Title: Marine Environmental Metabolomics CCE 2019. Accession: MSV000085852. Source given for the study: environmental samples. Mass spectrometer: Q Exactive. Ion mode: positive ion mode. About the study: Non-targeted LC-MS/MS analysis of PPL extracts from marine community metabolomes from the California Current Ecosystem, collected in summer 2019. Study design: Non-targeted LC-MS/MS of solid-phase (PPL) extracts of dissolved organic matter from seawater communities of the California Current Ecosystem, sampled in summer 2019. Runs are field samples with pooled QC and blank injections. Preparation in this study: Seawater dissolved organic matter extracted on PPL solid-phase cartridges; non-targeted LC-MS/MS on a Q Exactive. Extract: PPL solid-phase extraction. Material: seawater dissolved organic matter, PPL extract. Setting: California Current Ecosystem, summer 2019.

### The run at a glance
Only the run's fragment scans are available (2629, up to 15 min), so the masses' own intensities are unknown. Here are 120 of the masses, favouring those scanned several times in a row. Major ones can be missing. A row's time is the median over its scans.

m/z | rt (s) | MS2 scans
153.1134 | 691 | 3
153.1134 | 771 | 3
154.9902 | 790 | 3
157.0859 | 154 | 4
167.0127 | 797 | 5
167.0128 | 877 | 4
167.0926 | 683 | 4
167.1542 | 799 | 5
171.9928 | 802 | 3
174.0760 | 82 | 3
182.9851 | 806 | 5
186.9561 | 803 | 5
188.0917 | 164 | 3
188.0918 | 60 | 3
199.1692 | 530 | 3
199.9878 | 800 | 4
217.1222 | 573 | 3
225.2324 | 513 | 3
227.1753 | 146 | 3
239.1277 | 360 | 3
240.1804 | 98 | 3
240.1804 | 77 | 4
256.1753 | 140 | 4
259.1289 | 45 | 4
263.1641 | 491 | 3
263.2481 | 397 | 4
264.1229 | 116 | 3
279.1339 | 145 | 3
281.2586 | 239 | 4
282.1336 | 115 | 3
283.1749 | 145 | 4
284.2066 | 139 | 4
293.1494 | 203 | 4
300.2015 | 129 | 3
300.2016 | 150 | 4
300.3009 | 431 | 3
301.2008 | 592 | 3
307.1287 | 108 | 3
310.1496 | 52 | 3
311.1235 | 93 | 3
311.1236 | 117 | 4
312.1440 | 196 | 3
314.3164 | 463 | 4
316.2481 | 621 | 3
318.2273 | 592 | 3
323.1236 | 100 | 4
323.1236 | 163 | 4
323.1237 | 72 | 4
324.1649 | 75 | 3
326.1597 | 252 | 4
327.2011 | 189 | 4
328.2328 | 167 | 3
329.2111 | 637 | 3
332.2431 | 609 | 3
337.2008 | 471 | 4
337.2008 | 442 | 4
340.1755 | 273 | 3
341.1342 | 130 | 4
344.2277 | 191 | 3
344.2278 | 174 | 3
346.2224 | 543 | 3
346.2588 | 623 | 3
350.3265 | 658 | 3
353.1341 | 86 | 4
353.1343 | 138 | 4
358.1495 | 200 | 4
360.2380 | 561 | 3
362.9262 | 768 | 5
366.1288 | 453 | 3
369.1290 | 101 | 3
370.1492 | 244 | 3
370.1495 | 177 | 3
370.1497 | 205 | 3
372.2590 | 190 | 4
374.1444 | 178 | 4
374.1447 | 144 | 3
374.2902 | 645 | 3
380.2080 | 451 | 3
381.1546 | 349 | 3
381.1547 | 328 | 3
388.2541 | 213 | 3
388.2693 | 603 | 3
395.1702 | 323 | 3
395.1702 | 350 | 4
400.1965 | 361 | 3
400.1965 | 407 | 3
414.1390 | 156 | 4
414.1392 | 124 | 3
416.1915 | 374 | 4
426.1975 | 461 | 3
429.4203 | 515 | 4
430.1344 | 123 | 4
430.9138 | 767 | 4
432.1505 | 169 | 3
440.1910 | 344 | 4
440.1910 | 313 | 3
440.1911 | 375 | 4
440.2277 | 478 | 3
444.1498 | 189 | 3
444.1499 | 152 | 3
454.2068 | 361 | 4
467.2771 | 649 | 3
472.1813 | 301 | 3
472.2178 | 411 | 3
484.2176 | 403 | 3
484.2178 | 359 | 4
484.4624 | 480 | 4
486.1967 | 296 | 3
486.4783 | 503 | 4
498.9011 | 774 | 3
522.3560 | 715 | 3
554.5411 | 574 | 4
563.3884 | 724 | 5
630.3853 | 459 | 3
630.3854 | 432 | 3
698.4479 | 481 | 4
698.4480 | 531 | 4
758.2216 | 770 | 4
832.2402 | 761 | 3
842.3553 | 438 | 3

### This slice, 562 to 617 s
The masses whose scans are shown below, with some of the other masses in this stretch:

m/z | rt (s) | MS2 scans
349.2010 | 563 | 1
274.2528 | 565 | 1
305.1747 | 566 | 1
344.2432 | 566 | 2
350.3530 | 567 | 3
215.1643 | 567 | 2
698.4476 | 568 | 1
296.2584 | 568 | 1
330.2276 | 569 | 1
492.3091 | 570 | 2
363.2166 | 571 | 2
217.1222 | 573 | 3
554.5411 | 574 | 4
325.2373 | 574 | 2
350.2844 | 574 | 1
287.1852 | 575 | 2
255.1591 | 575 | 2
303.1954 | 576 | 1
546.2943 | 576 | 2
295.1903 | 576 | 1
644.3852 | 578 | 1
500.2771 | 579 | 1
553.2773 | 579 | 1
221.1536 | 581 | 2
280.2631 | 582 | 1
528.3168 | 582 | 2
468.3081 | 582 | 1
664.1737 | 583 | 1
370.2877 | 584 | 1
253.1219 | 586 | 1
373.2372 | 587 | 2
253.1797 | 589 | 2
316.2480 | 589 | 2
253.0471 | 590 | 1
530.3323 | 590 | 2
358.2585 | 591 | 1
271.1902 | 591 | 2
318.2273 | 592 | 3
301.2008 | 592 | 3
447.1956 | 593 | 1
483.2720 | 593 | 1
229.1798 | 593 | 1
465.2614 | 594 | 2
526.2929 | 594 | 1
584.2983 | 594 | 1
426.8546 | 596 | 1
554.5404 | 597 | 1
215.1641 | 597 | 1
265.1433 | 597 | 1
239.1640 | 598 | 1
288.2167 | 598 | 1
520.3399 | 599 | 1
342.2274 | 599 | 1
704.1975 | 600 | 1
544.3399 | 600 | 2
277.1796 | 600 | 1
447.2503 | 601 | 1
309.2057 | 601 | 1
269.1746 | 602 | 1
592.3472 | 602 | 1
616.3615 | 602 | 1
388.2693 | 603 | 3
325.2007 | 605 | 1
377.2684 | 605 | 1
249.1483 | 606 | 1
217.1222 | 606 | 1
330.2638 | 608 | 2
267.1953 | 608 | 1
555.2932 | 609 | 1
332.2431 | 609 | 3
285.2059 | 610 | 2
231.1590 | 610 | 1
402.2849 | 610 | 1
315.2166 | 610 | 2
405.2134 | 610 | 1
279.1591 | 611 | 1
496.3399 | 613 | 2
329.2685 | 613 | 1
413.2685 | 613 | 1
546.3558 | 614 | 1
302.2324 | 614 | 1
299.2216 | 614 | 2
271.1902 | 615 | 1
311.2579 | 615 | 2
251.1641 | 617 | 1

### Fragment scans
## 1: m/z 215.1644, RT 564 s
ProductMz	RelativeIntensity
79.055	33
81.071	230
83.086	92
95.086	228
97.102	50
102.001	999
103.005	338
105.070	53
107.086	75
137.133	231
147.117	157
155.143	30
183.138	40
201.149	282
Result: Likely formula C12H22O3 ([M+H]+, ion C12H23O3+).

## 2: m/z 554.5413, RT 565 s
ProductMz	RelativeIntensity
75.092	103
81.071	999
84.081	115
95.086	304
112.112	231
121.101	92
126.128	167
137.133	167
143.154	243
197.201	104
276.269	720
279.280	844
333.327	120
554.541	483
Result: Tentative composition C37H68N3+.
Fragment ions:
- 554.541 precursor
- 333.327 C22H41N2+
- 279.280 C18H35N2+
- 276.269 C19H34N+
- 197.201 C12H25N2+
- 143.154 C8H19N2+
- 137.133 C10H17+
- 126.128 C8H16N+
- 112.112 C7H14N+
- 95.086 C7H11+
- 84.081 C5H10N+
- 81.071 C6H9+
- 75.092 C3H11N2+

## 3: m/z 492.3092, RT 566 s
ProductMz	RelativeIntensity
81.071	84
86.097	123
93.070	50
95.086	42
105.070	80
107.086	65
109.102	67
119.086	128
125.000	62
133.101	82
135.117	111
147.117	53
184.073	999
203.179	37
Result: Tentatively the lipid LPC 16:2 (C24H46NO7P, [M+H]+).
Fragment ions:
- 184.073 C5H15NO4P+
- 147.117 C11H15+
- 135.117 C10H15+
- 125.000 C2H6O4P+
- 119.086 C9H11+
- 109.102 C8H13+
- 107.086 C8H11+
- 105.070 C8H9+
- 95.086 C7H11+
- 93.070 C7H9+
- 86.097 C5H12N+
- 81.071 C6H9+

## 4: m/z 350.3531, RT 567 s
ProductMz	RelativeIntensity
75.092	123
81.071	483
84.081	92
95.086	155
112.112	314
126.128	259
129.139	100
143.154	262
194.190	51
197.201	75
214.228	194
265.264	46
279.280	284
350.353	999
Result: Tentatively CC(C)=CCCC(C)=CCCC(C)=CCNCCCNCCCCN or a related isomer (C22H43N3, [M+H]+). Likely class: Organonitrogen compounds.
Fragment ions:
- 350.353 precursor
- 279.280 C18H35N2+ (loss of C4H9N)
- 265.264 C17H33N2+ (loss of C5H11N)
- 214.228 C12H28N3+
- 197.201 C12H25N2+
- 194.190 C13H24N+
- 143.154 C8H19N2+
- 129.139 C7H17N2+
- 126.128 C8H16N+
- 112.112 C7H14N+
- 95.086 C7H11+
- 84.081 C5H10N+
- 81.071 C6H9+
- 75.092 C3H11N2+

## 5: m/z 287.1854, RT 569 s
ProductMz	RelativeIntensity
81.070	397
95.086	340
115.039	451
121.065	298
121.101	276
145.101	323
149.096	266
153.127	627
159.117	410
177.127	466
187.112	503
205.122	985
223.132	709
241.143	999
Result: Likely formula C15H26O5 ([M+H]+, ion C15H27O5+).
Fragment ions:
- 205.122 C13H17O2+
- 187.112 C13H15O+
- 177.127 C12H17O+
- 159.117 C12H15+
- 153.127 C10H17O+
- 149.096 C10H13O+
- 145.101 C11H13+
- 121.065 C8H9O+
- 115.039 C5H7O3+
- 95.086 C7H11+
- 81.070 C6H9+

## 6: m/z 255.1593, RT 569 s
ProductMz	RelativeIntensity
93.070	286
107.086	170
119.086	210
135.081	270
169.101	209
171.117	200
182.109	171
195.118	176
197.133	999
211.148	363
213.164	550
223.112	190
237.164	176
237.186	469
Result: The ion is C14H23O4+. A better scan would help confirm this.
Fragment ions:
- 182.109 C14H14+•
- 171.117 C13H15+
- 169.101 C13H13+
- 135.081 C9H11O+
- 119.086 C9H11+
- 107.086 C8H11+
- 93.070 C7H9+

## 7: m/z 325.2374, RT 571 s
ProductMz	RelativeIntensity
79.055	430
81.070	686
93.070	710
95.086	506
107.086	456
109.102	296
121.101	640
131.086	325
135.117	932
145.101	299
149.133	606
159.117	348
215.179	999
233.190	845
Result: Likely the lipid MG 16:3 (C19H32O4, [M+H]+).
Fragment ions:
- 233.190 C16H25O+ (loss of C3H8O3)
- 215.179 C16H23+
- 159.117 C12H15+
- 149.133 C11H17+
- 145.101 C11H13+
- 135.117 C10H15+
- 131.086 C10H11+
- 109.102 C8H13+
- 107.086 C8H11+
- 95.086 C7H11+
- 93.070 C7H9+
- 81.070 C6H9+
- 79.055 C6H7+

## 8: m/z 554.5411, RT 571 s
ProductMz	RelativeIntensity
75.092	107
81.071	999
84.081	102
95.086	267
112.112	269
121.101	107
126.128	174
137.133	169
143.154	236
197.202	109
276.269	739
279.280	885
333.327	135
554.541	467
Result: Tentative composition C37H68N3+.
Fragment ions:
- 554.541 precursor
- 333.327 C22H41N2+
- 279.280 C18H35N2+
- 276.269 C19H34N+
- 197.202 C12H25N2+
- 143.154 C8H19N2+
- 137.133 C10H17+
- 126.128 C8H16N+
- 112.112 C7H14N+
- 95.086 C7H11+
- 84.081 C5H10N+
- 81.071 C6H9+
- 75.092 C3H11N2+

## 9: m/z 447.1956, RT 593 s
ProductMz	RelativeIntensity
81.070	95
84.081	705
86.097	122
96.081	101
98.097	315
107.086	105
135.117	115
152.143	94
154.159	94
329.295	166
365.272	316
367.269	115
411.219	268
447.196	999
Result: Neutral losses: HCl to 411.219. Fragments with one fitting formula: 154.159 C10H20N+, 152.143 C10H18N+, 135.117 C10H15+, 107.086 C8H11+, 98.097 C6H12N+, 96.081 C6H10N+, 86.097 C5H12N+, 84.081 C5H10N+, 81.070 C6H9+.

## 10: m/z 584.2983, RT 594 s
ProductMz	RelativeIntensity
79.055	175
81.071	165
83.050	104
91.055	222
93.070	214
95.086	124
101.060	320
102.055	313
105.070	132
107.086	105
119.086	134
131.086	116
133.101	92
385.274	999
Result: Tentative composition C29H47NO9P+.
Fragment ions:
- 385.274 C25H37O3+
- 131.086 C10H11+
- 119.086 C9H11+
- 107.086 C8H11+
- 105.070 C8H9+
- 102.055 C4H8NO2+
- 101.060 C5H9O2+
- 95.086 C7H11+
- 93.070 C7H9+
- 91.055 C7H7+
- 83.050 C5H7O+
- 81.071 C6H9+
- 79.055 C6H7+

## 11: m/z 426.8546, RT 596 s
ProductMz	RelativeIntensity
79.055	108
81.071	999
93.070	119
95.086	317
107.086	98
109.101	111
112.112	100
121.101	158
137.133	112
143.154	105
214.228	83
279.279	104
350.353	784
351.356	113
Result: Fragments with one fitting formula: 143.154 C8H19N2+, 137.133 C10H17+, 112.112 C7H14N+, 109.101 C8H13+, 107.086 C8H11+, 95.086 C7H11+, 93.070 C7H9+, 81.071 C6H9+, 79.055 C6H7+.

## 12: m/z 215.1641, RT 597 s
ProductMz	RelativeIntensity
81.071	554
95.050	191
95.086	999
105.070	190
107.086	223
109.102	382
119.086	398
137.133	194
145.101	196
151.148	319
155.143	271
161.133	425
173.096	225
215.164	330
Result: The ion is C12H23O3+. A better scan would help confirm this.
Fragment ions:
- 215.164 precursor
- 161.133 C12H17+ (loss of 3 H2O)
- 155.143 C10H19O+ (loss of C2H4O2)
- 151.148 C11H19+ (loss of CH2O2 + H2O)
- 145.101 C11H13+
- 137.133 C10H17+ (loss of C2H6O3)
- 119.086 C9H11+
- 109.102 C8H13+
- 107.086 C8H11+
- 105.070 C8H9+
- 95.086 C7H11+
- 95.050 C6H7O+
- 81.071 C6H9+

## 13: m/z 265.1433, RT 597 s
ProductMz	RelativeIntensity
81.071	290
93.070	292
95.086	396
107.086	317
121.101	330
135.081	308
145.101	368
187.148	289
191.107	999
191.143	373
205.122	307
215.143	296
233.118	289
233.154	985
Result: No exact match. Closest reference: 3a-hydroxy-3,5a,9-trimethyl-2H,3H,3aH,4H,5H,5aH,6H,7H,8H,9bH-naphtho[1,2-b]furan-2-one, CC1=C2C3OC(=O)C(C)C3(O)CCC2(C)CCC1 ([M+H]+ 251.1642), shifted by +13.9793 (+O -H2). Ion C15H21O4+, neutral C15H20O4. The link is tentative.
Fragment ions:
- 191.143 C13H19O+ (loss of C2H2O3)
- 191.107 C12H15O2+ (loss of C3H6O2)
- 187.148 C14H19+ (loss of CH2O4)
- 145.101 C11H13+
- 135.081 C9H11O+
- 107.086 C8H11+
- 95.086 C7H11+
- 93.070 C7H9+
- 81.071 C6H9+

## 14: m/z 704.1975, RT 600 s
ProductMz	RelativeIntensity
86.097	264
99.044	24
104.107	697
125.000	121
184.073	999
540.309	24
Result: Fragments with one fitting formula: 104.107 C5H14NO+, 86.097 C5H12N+.

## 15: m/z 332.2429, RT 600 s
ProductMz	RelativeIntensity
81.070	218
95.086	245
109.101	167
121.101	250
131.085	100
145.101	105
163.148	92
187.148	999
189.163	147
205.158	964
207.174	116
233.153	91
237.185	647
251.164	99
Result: Likely formula C17H30O5 ([M+NH4]+, ion C17H34NO5+).
Fragment ions:
- 207.174 C14H23O+
- 205.158 C14H21O+
- 189.163 C14H21+
- 187.148 C14H19+
- 163.148 C12H19+
- 145.101 C11H13+
- 131.085 C10H11+
- 109.101 C8H13+
- 95.086 C7H11+
- 81.070 C6H9+

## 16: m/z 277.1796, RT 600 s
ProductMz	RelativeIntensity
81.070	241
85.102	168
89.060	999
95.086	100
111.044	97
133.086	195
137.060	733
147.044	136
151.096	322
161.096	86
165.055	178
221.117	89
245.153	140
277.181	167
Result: Likely formula C17H24O3 ([M+H]+, ion C17H25O3+).
Fragment ions:
- 277.181 precursor
- 245.153 C16H21O2+ (loss of CH4O)
- 221.117 C13H17O3+ (loss of C4H8)
- 165.055 C9H9O3+
- 161.096 C11H13O+
- 147.044 C9H7O2+
- 137.060 C8H9O2+
- 111.044 C6H7O2+
- 95.086 C7H11+
- 85.102 C6H13+
- 81.070 C6H9+

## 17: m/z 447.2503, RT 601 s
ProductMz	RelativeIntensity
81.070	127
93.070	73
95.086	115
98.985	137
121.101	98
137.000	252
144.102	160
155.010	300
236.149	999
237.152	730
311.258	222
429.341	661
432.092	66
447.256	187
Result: Tentative composition C22H40O7P+. A better scan would help confirm this.

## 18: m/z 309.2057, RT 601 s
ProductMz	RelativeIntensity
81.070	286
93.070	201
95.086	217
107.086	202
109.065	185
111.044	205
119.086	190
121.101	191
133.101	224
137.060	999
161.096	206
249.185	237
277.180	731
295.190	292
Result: Likely formula C18H28O4 ([M+H]+, ion C18H29O4+).
Fragment ions:
- 277.180 C17H25O3+ (loss of CH4O)
- 249.185 C16H25O2+ (loss of C2H4O2)
- 161.096 C11H13O+
- 137.060 C8H9O2+
- 119.086 C9H11+
- 111.044 C6H7O2+
- 109.065 C7H9O+
- 107.086 C8H11+
- 95.086 C7H11+
- 93.070 C7H9+
- 81.070 C6H9+

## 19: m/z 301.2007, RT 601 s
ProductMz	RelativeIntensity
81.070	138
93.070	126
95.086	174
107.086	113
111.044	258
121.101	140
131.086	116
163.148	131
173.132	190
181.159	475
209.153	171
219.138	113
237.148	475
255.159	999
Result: Likely formula C16H28O5 ([M+H]+, ion C16H29O5+).
Fragment ions:
- 219.138 C14H19O2+
- 209.153 C13H21O2+ (loss of C3H8O3)
- 181.159 C12H21O+
- 173.132 C13H17+
- 163.148 C12H19+
- 131.086 C10H11+
- 111.044 C6H7O2+
- 107.086 C8H11+
- 95.086 C7H11+
- 93.070 C7H9+
- 81.070 C6H9+

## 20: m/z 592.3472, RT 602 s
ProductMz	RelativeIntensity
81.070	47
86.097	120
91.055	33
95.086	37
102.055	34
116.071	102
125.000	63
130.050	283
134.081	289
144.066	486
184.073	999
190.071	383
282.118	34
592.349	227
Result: Fragments with one fitting formula: 144.066 C6H10NO3+, 134.081 C5H12NO3+, 130.050 C5H8NO3+, 116.071 C5H10NO2+, 86.097 C5H12N+.

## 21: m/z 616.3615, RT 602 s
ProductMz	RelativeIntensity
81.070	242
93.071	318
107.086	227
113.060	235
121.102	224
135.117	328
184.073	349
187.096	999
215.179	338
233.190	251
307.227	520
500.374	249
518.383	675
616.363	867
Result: Fragments with one fitting formula: 135.117 C10H15+, 113.060 C6H9O2+, 107.086 C8H11+, 93.071 C7H9+, 81.070 C6H9+.

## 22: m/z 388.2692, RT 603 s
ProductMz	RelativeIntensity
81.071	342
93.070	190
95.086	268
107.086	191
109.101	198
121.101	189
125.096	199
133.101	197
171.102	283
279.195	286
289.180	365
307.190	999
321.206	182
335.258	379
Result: Likely formula C20H34O6 ([M+NH4]+, ion C20H38NO6+).
Fragment ions:
- 289.180 C18H25O3+
- 279.195 C17H27O3+
- 171.102 C9H15O3+
- 125.096 C8H13O+
- 109.101 C8H13+
- 107.086 C8H11+
- 95.086 C7H11+
- 93.070 C7H9+
- 81.071 C6H9+

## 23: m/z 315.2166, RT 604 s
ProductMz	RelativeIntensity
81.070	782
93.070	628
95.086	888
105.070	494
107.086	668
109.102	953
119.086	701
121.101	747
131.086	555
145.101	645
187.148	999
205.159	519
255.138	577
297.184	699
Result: Comes out with scan 15, and the two masses fit one molecule, C17H30O5, as [M+NH4]+ there and [M+H]+ here. So this ion is probably C17H31O5+.
Fragment ions:
- 205.159 C14H21O+
- 187.148 C14H19+
- 145.101 C11H13+
- 131.086 C10H11+
- 119.086 C9H11+
- 109.102 C8H13+
- 107.086 C8H11+
- 105.070 C8H9+
- 95.086 C7H11+
- 93.070 C7H9+
- 81.070 C6H9+

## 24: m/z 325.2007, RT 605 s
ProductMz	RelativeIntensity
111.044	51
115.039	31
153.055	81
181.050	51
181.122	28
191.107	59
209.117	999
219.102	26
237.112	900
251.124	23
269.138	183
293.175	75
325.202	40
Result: Likely formula C18H28O5 ([M+H]+, ion C18H29O5+).
Fragment ions:
- 325.202 precursor
- 293.175 C17H25O4+ (loss of CH4O)
- 269.138 C14H21O5+ (loss of C4H8)
- 237.112 C13H17O4+ (loss of C5H12O)
- 209.117 C12H17O3+
- 191.107 C12H15O2+
- 181.050 C9H9O4+
- 153.055 C8H9O3+
- 111.044 C6H7O2+

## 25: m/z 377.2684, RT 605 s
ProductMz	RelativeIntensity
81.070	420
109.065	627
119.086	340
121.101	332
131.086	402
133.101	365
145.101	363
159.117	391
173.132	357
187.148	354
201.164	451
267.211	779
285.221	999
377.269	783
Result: The ion is C23H37O4+.
Fragment ions:
- 377.269 precursor
- 267.211 C20H27+
- 201.164 C15H21+
- 187.148 C14H19+
- 173.132 C13H17+
- 159.117 C12H15+
- 145.101 C11H13+
- 131.086 C10H11+
- 119.086 C9H11+
- 109.065 C7H9O+
- 81.070 C6H9+

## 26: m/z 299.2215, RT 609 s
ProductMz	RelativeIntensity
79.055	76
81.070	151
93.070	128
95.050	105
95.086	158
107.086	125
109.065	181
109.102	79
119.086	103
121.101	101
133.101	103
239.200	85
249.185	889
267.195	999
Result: Likely formula C17H30O4 ([M+H]+, ion C17H31O4+).
Fragment ions:
- 267.195 C16H27O3+ (loss of CH4O)
- 249.185 C16H25O2+
- 119.086 C9H11+
- 109.102 C8H13+
- 109.065 C7H9O+
- 107.086 C8H11+
- 95.086 C7H11+
- 95.050 C6H7O+
- 93.070 C7H9+
- 81.070 C6H9+
- 79.055 C6H7+

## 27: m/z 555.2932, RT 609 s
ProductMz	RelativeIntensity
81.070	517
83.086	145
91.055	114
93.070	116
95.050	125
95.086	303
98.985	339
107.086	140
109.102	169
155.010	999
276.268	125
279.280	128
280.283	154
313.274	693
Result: Likely the lipid LPI 16:0 (C25H49O12P, [M+H-H2O]+). A better scan would help confirm this.
Fragment ions:
- 155.010 C3H8O5P+
- 109.102 C8H13+
- 107.086 C8H11+
- 98.985 H4O4P+
- 95.086 C7H11+
- 95.050 C6H7O+
- 93.070 C7H9+
- 91.055 C7H7+
- 83.086 C6H11+
- 81.070 C6H9+

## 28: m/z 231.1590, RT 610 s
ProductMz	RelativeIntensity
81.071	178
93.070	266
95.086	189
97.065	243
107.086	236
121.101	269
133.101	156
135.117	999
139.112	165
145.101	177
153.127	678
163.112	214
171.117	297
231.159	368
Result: Tentatively 11-methoxy-11-oxoundecanoic acid, COC(=O)CCCCCCCCCC(=O)O or a related isomer (C12H22O4, [M+H]+).
Fragment ions:
- 231.159 precursor
- 163.112 C11H15O+
- 153.127 C10H17O+ (loss of C2H6O3)
- 145.101 C11H13+
- 139.112 C9H15O+ (loss of C3H8O3)
- 135.117 C10H15+
- 107.086 C8H11+
- 97.065 C6H9O+
- 95.086 C7H11+
- 93.070 C7H9+
- 81.071 C6H9+
Ranked candidates for C12H22O4 [M+H]+:
- 11-methoxy-11-oxoundecanoic acid, COC(=O)CCCCCCCCCC(=O)O (0.22)
- Dodecanedioic acid, O=C(O)CCCCCCCCCCC(=O)O (0.13)
- something else (0.65)

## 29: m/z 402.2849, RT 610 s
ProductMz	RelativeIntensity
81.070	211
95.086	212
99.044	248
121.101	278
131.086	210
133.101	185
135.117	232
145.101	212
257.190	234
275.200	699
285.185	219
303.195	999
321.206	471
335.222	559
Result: Likely formula C21H36O6 ([M+NH4]+, ion C21H40NO6+).
Fragment ions:
- 275.200 C18H27O2+
- 257.190 C18H25O+
- 145.101 C11H13+
- 135.117 C10H15+
- 131.086 C10H11+
- 99.044 C5H7O2+
- 95.086 C7H11+
- 81.070 C6H9+

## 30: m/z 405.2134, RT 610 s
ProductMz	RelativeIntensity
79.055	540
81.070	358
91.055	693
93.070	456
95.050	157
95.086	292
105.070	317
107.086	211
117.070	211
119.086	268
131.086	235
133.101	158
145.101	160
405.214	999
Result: Formula candidates: C20H29N4O5+, score 0.41. Fragments with one fitting formula: 145.101 C11H13+, 131.086 C10H11+, 119.086 C9H11+, 117.070 C9H9+, 107.086 C8H11+, 105.070 C8H9+, 95.086 C7H11+, 95.050 C6H7O+, 93.070 C7H9+, 91.055 C7H7+, 81.070 C6H9+, 79.055 C6H7+.

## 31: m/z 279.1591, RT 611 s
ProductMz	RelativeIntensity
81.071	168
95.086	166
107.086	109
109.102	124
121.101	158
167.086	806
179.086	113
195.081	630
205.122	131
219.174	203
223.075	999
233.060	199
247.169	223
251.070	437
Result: Likely formula C16H22O4 ([M+H]+, ion C16H23O4+).
Fragment ions:
- 205.122 C13H17O2+ (loss of C3H6O2)
- 195.081 C14H11O+
- 179.086 C14H11+
- 167.086 C13H11+
- 109.102 C8H13+
- 107.086 C8H11+
- 95.086 C7H11+
- 81.071 C6H9+

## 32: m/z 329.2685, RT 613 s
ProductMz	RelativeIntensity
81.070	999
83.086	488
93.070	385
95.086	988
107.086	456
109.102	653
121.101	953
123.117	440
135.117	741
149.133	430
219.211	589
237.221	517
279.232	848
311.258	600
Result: The ion is C19H37O4+.
Fragment ions:
- 311.258 C19H35O3+ (loss of H2O)
- 279.232 C18H31O2+
- 237.221 C16H29O+ (loss of C3H8O3)
- 219.211 C16H27+
- 149.133 C11H17+
- 135.117 C10H15+
- 123.117 C9H15+
- 109.102 C8H13+
- 107.086 C8H11+
- 95.086 C7H11+
- 93.070 C7H9+
- 83.086 C6H11+
- 81.070 C6H9+

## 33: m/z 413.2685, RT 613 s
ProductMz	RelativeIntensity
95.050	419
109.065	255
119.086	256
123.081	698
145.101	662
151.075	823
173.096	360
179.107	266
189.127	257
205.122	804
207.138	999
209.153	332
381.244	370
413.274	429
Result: The ion is C26H37O4+.
Fragment ions:
- 413.274 precursor
- 381.244 C25H33O3+ (loss of CH4O)
- 209.153 C13H21O2+
- 207.138 C13H19O2+
- 205.122 C13H17O2+
- 189.127 C13H17O+
- 179.107 C11H15O2+
- 173.096 C12H13O+
- 151.075 C9H11O2+
- 145.101 C11H13+
- 123.081 C8H11O+
- 119.086 C9H11+
- 109.065 C7H9O+
- 95.050 C6H7O+

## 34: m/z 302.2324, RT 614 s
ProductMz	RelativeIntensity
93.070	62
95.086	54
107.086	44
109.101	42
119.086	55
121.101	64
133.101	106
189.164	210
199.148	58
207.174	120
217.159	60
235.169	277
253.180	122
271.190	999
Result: Likely formula C16H28O4 ([M+NH4]+, ion C16H32NO4+).

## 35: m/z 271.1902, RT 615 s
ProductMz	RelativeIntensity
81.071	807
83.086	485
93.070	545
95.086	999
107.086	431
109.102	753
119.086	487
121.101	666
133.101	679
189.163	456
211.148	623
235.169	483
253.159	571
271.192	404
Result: Likely formula C15H26O4 ([M+H]+, ion C15H27O4+).
Fragment ions:
- 271.192 precursor
- 235.169 C15H23O2+ (loss of 2 H2O)
- 189.163 C14H21+
- 119.086 C9H11+
- 109.102 C8H13+
- 107.086 C8H11+
- 95.086 C7H11+
- 93.070 C7H9+
- 83.086 C6H11+
- 81.071 C6H9+

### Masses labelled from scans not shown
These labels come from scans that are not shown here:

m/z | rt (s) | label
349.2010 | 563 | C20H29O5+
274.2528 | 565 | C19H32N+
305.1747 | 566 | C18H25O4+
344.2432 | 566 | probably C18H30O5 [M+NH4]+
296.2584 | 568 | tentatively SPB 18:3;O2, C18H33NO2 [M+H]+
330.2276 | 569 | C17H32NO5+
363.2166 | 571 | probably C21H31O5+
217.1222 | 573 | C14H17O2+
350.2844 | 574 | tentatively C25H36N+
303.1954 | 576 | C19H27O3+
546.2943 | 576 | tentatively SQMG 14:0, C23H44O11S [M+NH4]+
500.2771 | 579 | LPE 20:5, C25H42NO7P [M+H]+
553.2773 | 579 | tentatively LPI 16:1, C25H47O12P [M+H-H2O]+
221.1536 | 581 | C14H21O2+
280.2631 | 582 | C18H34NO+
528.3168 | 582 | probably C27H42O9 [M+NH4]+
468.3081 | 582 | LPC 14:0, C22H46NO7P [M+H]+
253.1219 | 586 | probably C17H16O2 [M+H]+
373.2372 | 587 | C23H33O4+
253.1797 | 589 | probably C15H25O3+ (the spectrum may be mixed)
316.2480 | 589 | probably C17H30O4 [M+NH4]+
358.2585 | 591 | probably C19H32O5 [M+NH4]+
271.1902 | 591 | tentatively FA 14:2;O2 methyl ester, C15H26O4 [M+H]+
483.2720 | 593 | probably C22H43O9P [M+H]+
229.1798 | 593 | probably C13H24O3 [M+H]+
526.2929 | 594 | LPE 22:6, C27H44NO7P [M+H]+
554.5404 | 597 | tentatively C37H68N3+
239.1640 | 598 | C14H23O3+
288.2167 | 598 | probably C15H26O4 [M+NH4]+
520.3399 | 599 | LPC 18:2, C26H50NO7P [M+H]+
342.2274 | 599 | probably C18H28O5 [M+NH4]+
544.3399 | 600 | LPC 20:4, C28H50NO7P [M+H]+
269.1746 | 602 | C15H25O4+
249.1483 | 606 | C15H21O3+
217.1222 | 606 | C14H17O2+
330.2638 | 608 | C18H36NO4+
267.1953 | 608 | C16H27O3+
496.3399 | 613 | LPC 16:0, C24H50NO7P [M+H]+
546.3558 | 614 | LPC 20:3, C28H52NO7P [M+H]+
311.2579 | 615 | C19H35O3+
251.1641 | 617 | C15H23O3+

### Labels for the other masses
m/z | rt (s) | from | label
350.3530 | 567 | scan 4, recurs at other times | tentatively CC(C)=CCCC(C)=CCCC(C)=CCNCCCNCCCCN or an isomer, C22H43N3 [M+H]+ (perhaps background, or a peak's tail)
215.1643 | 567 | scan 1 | probably C12H22O3 [M+H]+
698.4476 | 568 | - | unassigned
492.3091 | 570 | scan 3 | tentatively LPC 16:2, C24H46NO7P [M+H]+
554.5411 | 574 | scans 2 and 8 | tentatively C37H68N3+
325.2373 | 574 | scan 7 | likely MG 16:3, C19H32O4 [M+H]+
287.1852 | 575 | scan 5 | probably C15H26O5 [M+H]+
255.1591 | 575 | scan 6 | probably C14H23O4+
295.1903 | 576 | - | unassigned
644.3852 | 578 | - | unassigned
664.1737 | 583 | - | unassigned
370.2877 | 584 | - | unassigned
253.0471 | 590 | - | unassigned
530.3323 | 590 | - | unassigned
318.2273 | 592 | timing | probably [M+NH4]+ of the molecule that gives 301.2008 (C16H28O5)
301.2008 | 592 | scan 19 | probably C16H28O5 [M+H]+
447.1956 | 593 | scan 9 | unassigned
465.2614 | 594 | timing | probably [M+H-H2O]+ of the molecule that gives 483.2720 (C22H43O9P)
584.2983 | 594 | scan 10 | tentatively C29H47NO9P+
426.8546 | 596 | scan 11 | unassigned
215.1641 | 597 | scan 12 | probably C12H23O3+
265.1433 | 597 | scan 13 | probably C15H20O4 [M+H]+
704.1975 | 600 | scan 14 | unassigned
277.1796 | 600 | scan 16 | probably C17H24O3 [M+H]+
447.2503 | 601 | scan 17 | tentatively C22H40O7P+
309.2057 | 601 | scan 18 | probably C18H28O4 [M+H]+
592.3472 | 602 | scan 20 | unassigned
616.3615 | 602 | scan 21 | unassigned
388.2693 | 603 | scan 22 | probably C20H34O6 [M+NH4]+
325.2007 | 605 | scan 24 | probably C18H28O5 [M+H]+
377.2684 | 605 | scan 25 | C23H37O4+
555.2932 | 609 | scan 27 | likely LPI 16:0, C25H49O12P [M+H-H2O]+
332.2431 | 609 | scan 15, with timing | probably [M+NH4]+ of the molecule that gives 315.2166 (C17H30O5)
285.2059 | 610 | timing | probably [M+H]+ of the molecule that gives 302.2324 (C16H28O4)
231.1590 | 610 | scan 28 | tentatively 11-methoxy-11-oxoundecanoic acid or an isomer, C12H22O4 [M+H]+
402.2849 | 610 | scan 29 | probably C21H36O6 [M+NH4]+
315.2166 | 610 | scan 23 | probably C17H30O5 [M+H]+
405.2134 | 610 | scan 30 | unassigned
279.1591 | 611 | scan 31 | probably C16H22O4 [M+H]+
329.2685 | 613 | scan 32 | C19H37O4+
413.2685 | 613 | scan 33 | C26H37O4+
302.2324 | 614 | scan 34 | probably C16H28O4 [M+NH4]+
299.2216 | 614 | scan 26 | probably C17H30O4 [M+H]+
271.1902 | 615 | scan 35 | probably C15H26O4 [M+H]+

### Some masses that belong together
- At 592 s, 2 masses probably come from one molecule, C16H28O5: 301.2008 [M+H]+ and 318.2273 [M+NH4]+.
- At 593 s, 2 masses probably come from one molecule, C22H43O9P: 483.2720 [M+H]+ and 465.2614 [M+H-H2O]+.
- At 610 s, 2 masses probably come from one molecule, C17H30O5: 315.2166 [M+H]+ and 332.2431 [M+NH4]+.
- At 614 s, 2 masses probably come from one molecule, C16H28O4: 302.2324 [M+NH4]+ and 285.2059 [M+H]+.